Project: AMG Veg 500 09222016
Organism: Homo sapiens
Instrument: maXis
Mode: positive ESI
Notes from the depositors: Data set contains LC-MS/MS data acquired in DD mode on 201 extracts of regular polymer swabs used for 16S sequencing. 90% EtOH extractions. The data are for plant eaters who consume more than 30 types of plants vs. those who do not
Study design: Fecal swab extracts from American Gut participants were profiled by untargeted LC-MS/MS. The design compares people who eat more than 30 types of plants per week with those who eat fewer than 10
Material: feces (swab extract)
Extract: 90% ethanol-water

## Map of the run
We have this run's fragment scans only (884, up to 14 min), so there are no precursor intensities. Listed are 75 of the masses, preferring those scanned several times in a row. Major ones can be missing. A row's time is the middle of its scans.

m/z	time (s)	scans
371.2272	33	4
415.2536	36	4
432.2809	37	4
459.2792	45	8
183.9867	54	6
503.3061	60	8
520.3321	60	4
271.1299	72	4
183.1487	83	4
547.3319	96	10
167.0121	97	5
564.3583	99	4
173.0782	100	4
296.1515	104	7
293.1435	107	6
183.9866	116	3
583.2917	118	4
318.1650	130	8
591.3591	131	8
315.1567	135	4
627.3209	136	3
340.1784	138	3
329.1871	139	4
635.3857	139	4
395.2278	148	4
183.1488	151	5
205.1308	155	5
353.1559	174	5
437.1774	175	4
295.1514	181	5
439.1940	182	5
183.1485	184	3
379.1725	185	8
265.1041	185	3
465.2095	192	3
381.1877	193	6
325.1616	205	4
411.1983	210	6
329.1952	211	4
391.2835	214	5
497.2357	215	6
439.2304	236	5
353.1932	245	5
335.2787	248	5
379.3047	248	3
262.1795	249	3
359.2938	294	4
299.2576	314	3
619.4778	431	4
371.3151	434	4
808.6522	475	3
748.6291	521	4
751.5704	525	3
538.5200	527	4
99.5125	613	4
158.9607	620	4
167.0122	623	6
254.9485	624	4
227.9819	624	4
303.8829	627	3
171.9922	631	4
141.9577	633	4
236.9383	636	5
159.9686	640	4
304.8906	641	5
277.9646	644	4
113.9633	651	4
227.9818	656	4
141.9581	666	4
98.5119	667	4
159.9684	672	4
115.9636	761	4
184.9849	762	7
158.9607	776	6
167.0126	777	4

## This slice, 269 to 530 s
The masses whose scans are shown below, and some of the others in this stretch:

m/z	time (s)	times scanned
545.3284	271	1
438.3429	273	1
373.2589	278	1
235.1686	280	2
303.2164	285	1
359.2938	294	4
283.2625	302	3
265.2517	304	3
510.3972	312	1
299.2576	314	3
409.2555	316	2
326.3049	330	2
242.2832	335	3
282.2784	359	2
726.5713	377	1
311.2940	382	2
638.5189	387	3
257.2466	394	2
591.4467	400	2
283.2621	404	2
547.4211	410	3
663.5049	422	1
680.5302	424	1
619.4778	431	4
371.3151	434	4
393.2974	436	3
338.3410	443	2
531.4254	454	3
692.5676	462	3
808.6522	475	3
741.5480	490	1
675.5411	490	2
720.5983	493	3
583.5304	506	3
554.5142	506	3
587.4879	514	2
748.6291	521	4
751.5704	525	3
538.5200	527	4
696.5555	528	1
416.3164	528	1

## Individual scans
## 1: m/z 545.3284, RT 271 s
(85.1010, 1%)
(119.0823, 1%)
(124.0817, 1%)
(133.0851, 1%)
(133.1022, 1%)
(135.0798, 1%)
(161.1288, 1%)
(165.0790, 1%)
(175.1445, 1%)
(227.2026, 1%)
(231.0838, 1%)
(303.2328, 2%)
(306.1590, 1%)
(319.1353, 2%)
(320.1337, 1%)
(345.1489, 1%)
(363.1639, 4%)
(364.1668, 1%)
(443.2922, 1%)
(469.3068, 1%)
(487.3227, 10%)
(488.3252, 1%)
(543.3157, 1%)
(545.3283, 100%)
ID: [M+Na]+ of C26H50O10; a weak lead is CCCCCCCCCCCC(=O)OCCOCCOCCOCCOCCOCCOCC(=O)O or something close to it.
Peaks: m/z 85.1010 C6H13+; m/z 133.0851 C6H13O3+; m/z 135.0798 C9H11O+; m/z 231.0838 C8H16NaO6+; m/z 319.1353 C12H24NaO8+; m/z 363.1639 C16H27O9+; m/z 545.3283 C26H50NaO10+ (precursor)

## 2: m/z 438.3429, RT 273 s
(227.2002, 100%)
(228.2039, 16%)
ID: Likely CCCCCCCCCCCC(=O)OCCOCCOCCOCCOCCO or a close isomer (C22H44O7, [M+NH4]+).
Peaks: m/z 227.2002 C14H27O2+

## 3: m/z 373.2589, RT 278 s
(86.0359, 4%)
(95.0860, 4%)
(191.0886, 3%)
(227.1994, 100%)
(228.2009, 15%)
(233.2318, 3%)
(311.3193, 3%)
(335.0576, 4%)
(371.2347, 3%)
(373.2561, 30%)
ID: Best ion formula, uncertain: C20H37O6+.
Peaks: m/z 95.0860 C7H11+; m/z 227.1994 C14H27O2+; m/z 373.2561 C20H37O6+ (precursor)
Possible structures for C20H36O6 [M+H]+ (probability): 6-(2-dodecanoyloxyethoxy)-6-oxohexanoic acid, CCCCCCCCCCCC(=O)OCCOC(=O)CCCCC(=O)O (0.35); C=CC(=O)OCC(O)COCCOC(=O)C(C)(CC(C)(C)CC)C(C)C (0.06); other (0.59)

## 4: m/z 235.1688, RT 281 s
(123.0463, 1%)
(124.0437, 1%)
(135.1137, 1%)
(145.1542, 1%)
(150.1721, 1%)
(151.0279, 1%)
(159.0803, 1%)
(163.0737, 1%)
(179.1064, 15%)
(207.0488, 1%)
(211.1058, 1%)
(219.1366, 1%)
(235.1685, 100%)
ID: C15H23O2+; most likely C15H22O2 as [M+H]+. No structure assigned. This scan alone may not settle the call.
Peaks: m/z 179.1064 C11H15O2+; m/z 219.1366 C14H19O2+; m/z 235.1685 C15H23O2+ (precursor)

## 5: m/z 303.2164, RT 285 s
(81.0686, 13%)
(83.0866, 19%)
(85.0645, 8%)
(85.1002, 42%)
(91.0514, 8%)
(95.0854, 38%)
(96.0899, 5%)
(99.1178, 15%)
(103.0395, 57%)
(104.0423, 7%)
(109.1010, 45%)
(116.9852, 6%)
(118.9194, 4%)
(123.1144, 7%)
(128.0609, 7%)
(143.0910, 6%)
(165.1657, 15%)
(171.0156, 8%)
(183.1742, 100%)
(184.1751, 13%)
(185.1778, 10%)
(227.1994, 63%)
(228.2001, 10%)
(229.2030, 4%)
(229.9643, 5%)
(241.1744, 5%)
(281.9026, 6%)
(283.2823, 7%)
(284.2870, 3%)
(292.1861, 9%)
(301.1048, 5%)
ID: C16H31O5+; most likely C16H30O5 as [M+H]+. No structure assigned.
Peaks: m/z 85.0645 C5H9O+; m/z 85.1002 C6H13+; m/z 95.0854 C7H11+; m/z 103.0395 C4H7O3+; m/z 109.1010 C8H13+; m/z 183.1742 C12H23O+; m/z 227.1994 C14H27O2+
Possible structures for C16H30O5 [M+H]+ (probability): 2-(2-dodecanoyloxyethoxy)acetic acid, CCCCCCCCCCCC(=O)OCCOCC(=O)O (0.18); other (0.82)

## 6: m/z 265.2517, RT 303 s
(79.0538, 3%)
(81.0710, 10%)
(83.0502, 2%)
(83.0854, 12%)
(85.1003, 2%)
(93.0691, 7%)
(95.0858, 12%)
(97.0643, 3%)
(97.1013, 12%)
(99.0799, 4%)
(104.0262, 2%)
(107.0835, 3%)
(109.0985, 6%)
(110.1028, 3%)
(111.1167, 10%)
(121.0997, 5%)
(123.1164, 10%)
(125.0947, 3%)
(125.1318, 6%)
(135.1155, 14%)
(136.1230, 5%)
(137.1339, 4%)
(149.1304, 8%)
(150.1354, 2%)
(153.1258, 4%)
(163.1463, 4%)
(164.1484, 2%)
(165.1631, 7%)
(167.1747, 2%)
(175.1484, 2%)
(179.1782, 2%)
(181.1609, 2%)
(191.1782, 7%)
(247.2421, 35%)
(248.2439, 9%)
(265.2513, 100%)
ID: The ion is C18H33O+.
Peaks: m/z 79.0538 C6H7+; m/z 83.0854 C6H11+; m/z 85.1003 C6H13+; m/z 93.0691 C7H9+; m/z 95.0858 C7H11+; m/z 97.0643 C6H9O+; m/z 97.1013 C7H13+; m/z 99.0799 C6H11O+; m/z 111.1167 C8H15+; m/z 123.1164 C9H15+; m/z 125.1318 C9H17+; m/z 135.1155 C10H15+; m/z 165.1631 C12H21+; m/z 179.1782 C13H23+; m/z 191.1782 C14H23+; m/z 247.2421 C18H31+; m/z 265.2513 C18H33O+ (precursor)

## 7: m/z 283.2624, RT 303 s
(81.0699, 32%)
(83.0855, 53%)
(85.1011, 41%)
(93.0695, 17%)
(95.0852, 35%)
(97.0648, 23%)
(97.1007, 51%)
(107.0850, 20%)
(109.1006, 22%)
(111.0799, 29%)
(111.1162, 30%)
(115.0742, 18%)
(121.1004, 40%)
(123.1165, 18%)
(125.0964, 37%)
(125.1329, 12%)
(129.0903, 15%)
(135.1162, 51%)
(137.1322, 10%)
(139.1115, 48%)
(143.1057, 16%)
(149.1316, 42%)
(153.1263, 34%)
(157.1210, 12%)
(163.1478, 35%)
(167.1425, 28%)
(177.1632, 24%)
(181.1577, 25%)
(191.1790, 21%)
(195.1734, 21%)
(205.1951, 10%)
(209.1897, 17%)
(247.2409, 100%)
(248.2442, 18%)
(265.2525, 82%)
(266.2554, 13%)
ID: The ion is C18H35O2+.
Peaks: m/z 81.0699 C6H9+; m/z 83.0855 C6H11+; m/z 85.1011 C6H13+; m/z 93.0695 C7H9+; m/z 95.0852 C7H11+; m/z 97.0648 C6H9O+; m/z 97.1007 C7H13+; m/z 107.0850 C8H11+; m/z 109.1006 C8H13+; m/z 111.0799 C7H11O+; m/z 111.1162 C8H15+; m/z 115.0742 C6H11O2+; m/z 121.1004 C9H13+; m/z 123.1165 C9H15+; m/z 125.0964 C8H13O+; m/z 125.1329 C9H17+; m/z 129.0903 C7H13O2+; m/z 135.1162 C10H15+; m/z 137.1322 C10H17+; m/z 139.1115 C9H15O+; m/z 143.1057 C8H15O2+; m/z 149.1316 C11H17+; m/z 153.1263 C10H17O+; m/z 157.1210 C9H17O2+; m/z 167.1425 C11H19O+; m/z 181.1577 C12H21O+; m/z 195.1734 C13H23O+; m/z 205.1951 C15H25+; m/z 209.1897 C14H25O+; m/z 247.2409 C18H31+; m/z 265.2525 C18H33O+

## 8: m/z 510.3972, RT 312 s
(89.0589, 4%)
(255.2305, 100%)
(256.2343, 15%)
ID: [M+NH4]+ of C26H52O8; a weak lead is CCCCCCCCCCCCCC(=O)OCCOCCOCCOCCOCCOCCO or something close to it. Class: Fatty Acyls.
Peaks: m/z 89.0589 C4H9O2+; m/z 255.2305 C16H31O2+

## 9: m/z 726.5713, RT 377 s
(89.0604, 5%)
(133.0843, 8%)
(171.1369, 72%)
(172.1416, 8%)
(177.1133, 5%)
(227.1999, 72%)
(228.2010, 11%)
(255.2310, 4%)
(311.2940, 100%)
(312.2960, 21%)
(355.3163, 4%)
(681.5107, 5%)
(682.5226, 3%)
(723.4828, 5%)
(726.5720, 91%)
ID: C38H80NO11+; most likely C38H76O11 as [M+NH4]+. No structure assigned.
Peaks: m/z 171.1369 C10H19O2+; m/z 227.1999 C14H27O2+; m/z 255.2310 C16H31O2+; m/z 311.2940 C20H39O2+; m/z 681.5107 C36H73O11+; m/z 726.5720 C38H80NO11+ (precursor)
Possible structures for C38H76O11 [M+NH4]+ (probability): CCCCCCCCCCCCCCCCCC(=O)OCCOCCOCCOCCOCCOCCOCCOCCOCCOCC (0.49); CCCCCCCCCCCCOCCOCCOCCOCCOCCOCCOCCOCCOCCOC(=O)CCCCCCC (0.10); CCCCCCCCC=CCCCCCCCCOCCOCCOCCOCCOCCOCCOCCOCCOCCOCCO (0.09); CCCCCCCCCCCC(=O)OCCOCCOCCOCCOCCOCCOCCOCCOCCOCCCCCCCC (0.03); other (0.29)

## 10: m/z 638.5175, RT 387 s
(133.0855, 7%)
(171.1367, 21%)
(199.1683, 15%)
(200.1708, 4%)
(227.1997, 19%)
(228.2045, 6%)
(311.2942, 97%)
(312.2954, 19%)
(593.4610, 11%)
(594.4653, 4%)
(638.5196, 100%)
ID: Likely CCCCCCCCCCCCCCCCCC(=O)OCCOCCOCCOCCOCCOCCOCCOCC or a close isomer (C34H68O9, [M+NH4]+).
Peaks: m/z 171.1367 C10H19O2+; m/z 199.1683 C12H23O2+; m/z 227.1997 C14H27O2+; m/z 311.2942 C20H39O2+; m/z 593.4610 C32H65O9+; m/z 638.5196 C34H72NO9+ (precursor)

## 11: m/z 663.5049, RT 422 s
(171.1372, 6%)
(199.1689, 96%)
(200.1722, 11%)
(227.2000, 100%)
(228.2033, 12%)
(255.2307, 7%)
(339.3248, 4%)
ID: The ion is C36H71O10+. This ion alone may not settle the call.
Peaks: m/z 171.1372 C10H19O2+; m/z 199.1689 C12H23O2+; m/z 227.2000 C14H27O2+; m/z 255.2307 C16H31O2+

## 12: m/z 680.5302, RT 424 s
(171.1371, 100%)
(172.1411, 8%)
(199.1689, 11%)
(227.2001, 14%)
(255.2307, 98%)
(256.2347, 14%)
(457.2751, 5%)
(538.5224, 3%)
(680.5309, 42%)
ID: C36H74NO10+; most likely C36H70O10 as [M+NH4]+. No structure assigned.
Peaks: m/z 171.1371 C10H19O2+; m/z 199.1689 C12H23O2+; m/z 227.2001 C14H27O2+; m/z 255.2307 C16H31O2+; m/z 680.5309 C36H74NO10+ (precursor)
Possible structures for C36H70O10 [M+NH4]+ (probability): CCCCCCCCCCCCCC(=O)OCCOCCOCCOCCOCCOCCOCCOC(=O)CCCCCCC (in silico) (0.20); other (0.80)

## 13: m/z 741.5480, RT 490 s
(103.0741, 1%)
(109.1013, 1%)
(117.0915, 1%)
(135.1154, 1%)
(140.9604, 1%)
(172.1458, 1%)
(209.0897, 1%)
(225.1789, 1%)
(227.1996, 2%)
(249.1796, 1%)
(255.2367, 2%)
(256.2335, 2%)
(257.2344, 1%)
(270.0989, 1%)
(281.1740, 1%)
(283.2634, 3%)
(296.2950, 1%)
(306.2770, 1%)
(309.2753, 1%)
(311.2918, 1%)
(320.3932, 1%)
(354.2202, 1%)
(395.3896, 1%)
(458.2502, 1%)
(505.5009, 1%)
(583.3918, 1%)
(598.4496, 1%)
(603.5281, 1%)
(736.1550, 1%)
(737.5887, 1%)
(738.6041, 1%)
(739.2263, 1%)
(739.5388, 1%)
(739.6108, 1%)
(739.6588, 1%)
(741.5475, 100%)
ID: By mass alone: 117.0915 C6H13O2+, 109.1013 C8H13+. No confident formula. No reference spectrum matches.

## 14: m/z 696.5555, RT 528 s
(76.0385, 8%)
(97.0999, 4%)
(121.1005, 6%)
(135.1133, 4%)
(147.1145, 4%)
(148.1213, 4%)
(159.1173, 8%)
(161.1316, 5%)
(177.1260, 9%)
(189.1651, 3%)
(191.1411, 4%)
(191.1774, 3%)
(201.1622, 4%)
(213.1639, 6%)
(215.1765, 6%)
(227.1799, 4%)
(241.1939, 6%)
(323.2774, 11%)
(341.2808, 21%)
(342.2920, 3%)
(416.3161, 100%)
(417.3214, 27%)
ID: Likely CCCCCC=CCC=CCCCCCCCC(=O)OC1CCC2(C)C(CCC3C2CCC2(C)C(C(C)CCC(=O)NCC(=O)O)CCC32)C1 or a close isomer (C44H73NO5, [M+H]+).
Peaks: m/z 76.0385 C2H6NO2+; m/z 121.1005 C9H13+; m/z 159.1173 C12H15+; m/z 161.1316 C12H17+; m/z 177.1260 C12H17O+; m/z 213.1639 C16H21+; m/z 241.1939 C18H25+; m/z 416.3161 C26H42NO3+

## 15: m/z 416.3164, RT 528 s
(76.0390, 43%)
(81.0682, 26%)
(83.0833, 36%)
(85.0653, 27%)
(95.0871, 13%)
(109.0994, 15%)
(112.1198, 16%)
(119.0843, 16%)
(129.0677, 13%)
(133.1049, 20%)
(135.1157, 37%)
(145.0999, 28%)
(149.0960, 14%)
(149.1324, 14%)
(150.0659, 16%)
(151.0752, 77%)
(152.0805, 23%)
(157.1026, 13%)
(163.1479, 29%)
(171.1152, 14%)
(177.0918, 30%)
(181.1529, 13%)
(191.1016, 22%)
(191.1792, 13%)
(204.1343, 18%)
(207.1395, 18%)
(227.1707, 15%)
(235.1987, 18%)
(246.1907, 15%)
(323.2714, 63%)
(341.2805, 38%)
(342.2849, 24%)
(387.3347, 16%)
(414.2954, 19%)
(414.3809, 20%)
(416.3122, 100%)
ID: [M+H-H2O]+ of C26H43NO4; a weak lead is Glycolithocholic acid, CC(CCC(=O)NCC(=O)O)C1CCC2C3CCC4CC(O)CCC4(C)C3CCC12C or something close to it.

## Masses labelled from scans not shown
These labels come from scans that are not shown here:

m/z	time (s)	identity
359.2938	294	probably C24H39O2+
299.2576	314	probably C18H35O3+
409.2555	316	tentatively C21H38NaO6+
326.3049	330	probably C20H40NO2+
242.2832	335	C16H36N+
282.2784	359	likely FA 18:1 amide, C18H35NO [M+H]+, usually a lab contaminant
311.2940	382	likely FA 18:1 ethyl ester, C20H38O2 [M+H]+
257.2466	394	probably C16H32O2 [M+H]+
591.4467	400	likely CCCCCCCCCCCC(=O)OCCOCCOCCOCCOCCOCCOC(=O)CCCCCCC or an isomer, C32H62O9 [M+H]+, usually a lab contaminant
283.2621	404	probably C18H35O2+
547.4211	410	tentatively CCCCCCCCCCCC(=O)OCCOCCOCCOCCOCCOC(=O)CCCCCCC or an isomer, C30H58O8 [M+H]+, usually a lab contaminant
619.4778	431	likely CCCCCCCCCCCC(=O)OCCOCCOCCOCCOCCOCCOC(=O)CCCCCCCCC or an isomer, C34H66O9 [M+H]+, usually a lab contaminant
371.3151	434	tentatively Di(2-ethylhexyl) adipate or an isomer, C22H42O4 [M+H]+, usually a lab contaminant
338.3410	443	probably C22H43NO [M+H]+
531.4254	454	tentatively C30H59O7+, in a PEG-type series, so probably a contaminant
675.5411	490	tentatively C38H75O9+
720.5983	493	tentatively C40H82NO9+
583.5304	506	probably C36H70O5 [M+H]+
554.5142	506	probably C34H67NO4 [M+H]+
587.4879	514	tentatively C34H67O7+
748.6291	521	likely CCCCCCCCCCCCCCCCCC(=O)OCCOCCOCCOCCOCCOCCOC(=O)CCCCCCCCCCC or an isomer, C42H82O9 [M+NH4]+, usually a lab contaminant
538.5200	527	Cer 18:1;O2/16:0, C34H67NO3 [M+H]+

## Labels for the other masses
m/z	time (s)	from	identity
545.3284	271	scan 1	tentatively CCCCCCCCCCCC(=O)OCCOCCOCCOCCOCCOCCOCC(=O)O or an isomer, C26H50O10 [M+Na]+, usually a lab contaminant
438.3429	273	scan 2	likely CCCCCCCCCCCC(=O)OCCOCCOCCOCCOCCO or an isomer, C22H44O7 [M+NH4]+, usually a lab contaminant
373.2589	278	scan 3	tentatively C20H37O6+
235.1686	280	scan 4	probably C15H22O2 [M+H]+
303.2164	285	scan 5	probably C16H30O5 [M+H]+
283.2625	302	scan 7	C18H35O2+
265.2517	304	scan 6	C18H33O+
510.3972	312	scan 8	tentatively CCCCCCCCCCCCCC(=O)OCCOCCOCCOCCOCCOCCO or an isomer, C26H52O8 [M+NH4]+, usually a lab contaminant
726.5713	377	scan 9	probably C38H76O11 [M+NH4]+
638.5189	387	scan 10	likely CCCCCCCCCCCCCCCCCC(=O)OCCOCCOCCOCCOCCOCCOCCOCC or an isomer, C34H68O9 [M+NH4]+, usually a lab contaminant
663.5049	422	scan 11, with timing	probably [M+H]+ of the molecule that gives 680.5302 (C36H70O10)
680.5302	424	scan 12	probably C36H70O10 [M+NH4]+
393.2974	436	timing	probably [M+Na]+ of the molecule that gives 371.3151 (tentatively Di(2-ethylhexyl) adipate or an isomer), usually a lab contaminant
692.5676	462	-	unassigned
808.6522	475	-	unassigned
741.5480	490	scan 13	unassigned
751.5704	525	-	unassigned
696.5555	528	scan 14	likely CCCCCC=CCC=CCCCCCCCC(=O)OC1CCC2(C)C(CCC3C2CCC2(C)C(C(C)CCC(=O)NCC(=O)O)CCC32)C1 or an isomer, C44H73NO5 [M+H]+
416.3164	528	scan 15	tentatively Glycolithocholic acid or an isomer, C26H43NO4 [M+H-H2O]+

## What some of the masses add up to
- At 424 s, 2 masses probably come from one molecule, C36H70O10: 680.5302 [M+NH4]+ and 663.5049 [M+H]+.
- At 434 s, 2 masses probably come from one molecule, tentatively Di(2-ethylhexyl) adipate or an isomer (C22H42O4), usually a lab contaminant: 371.3151 [M+H]+ and 393.2974 [M+Na]+.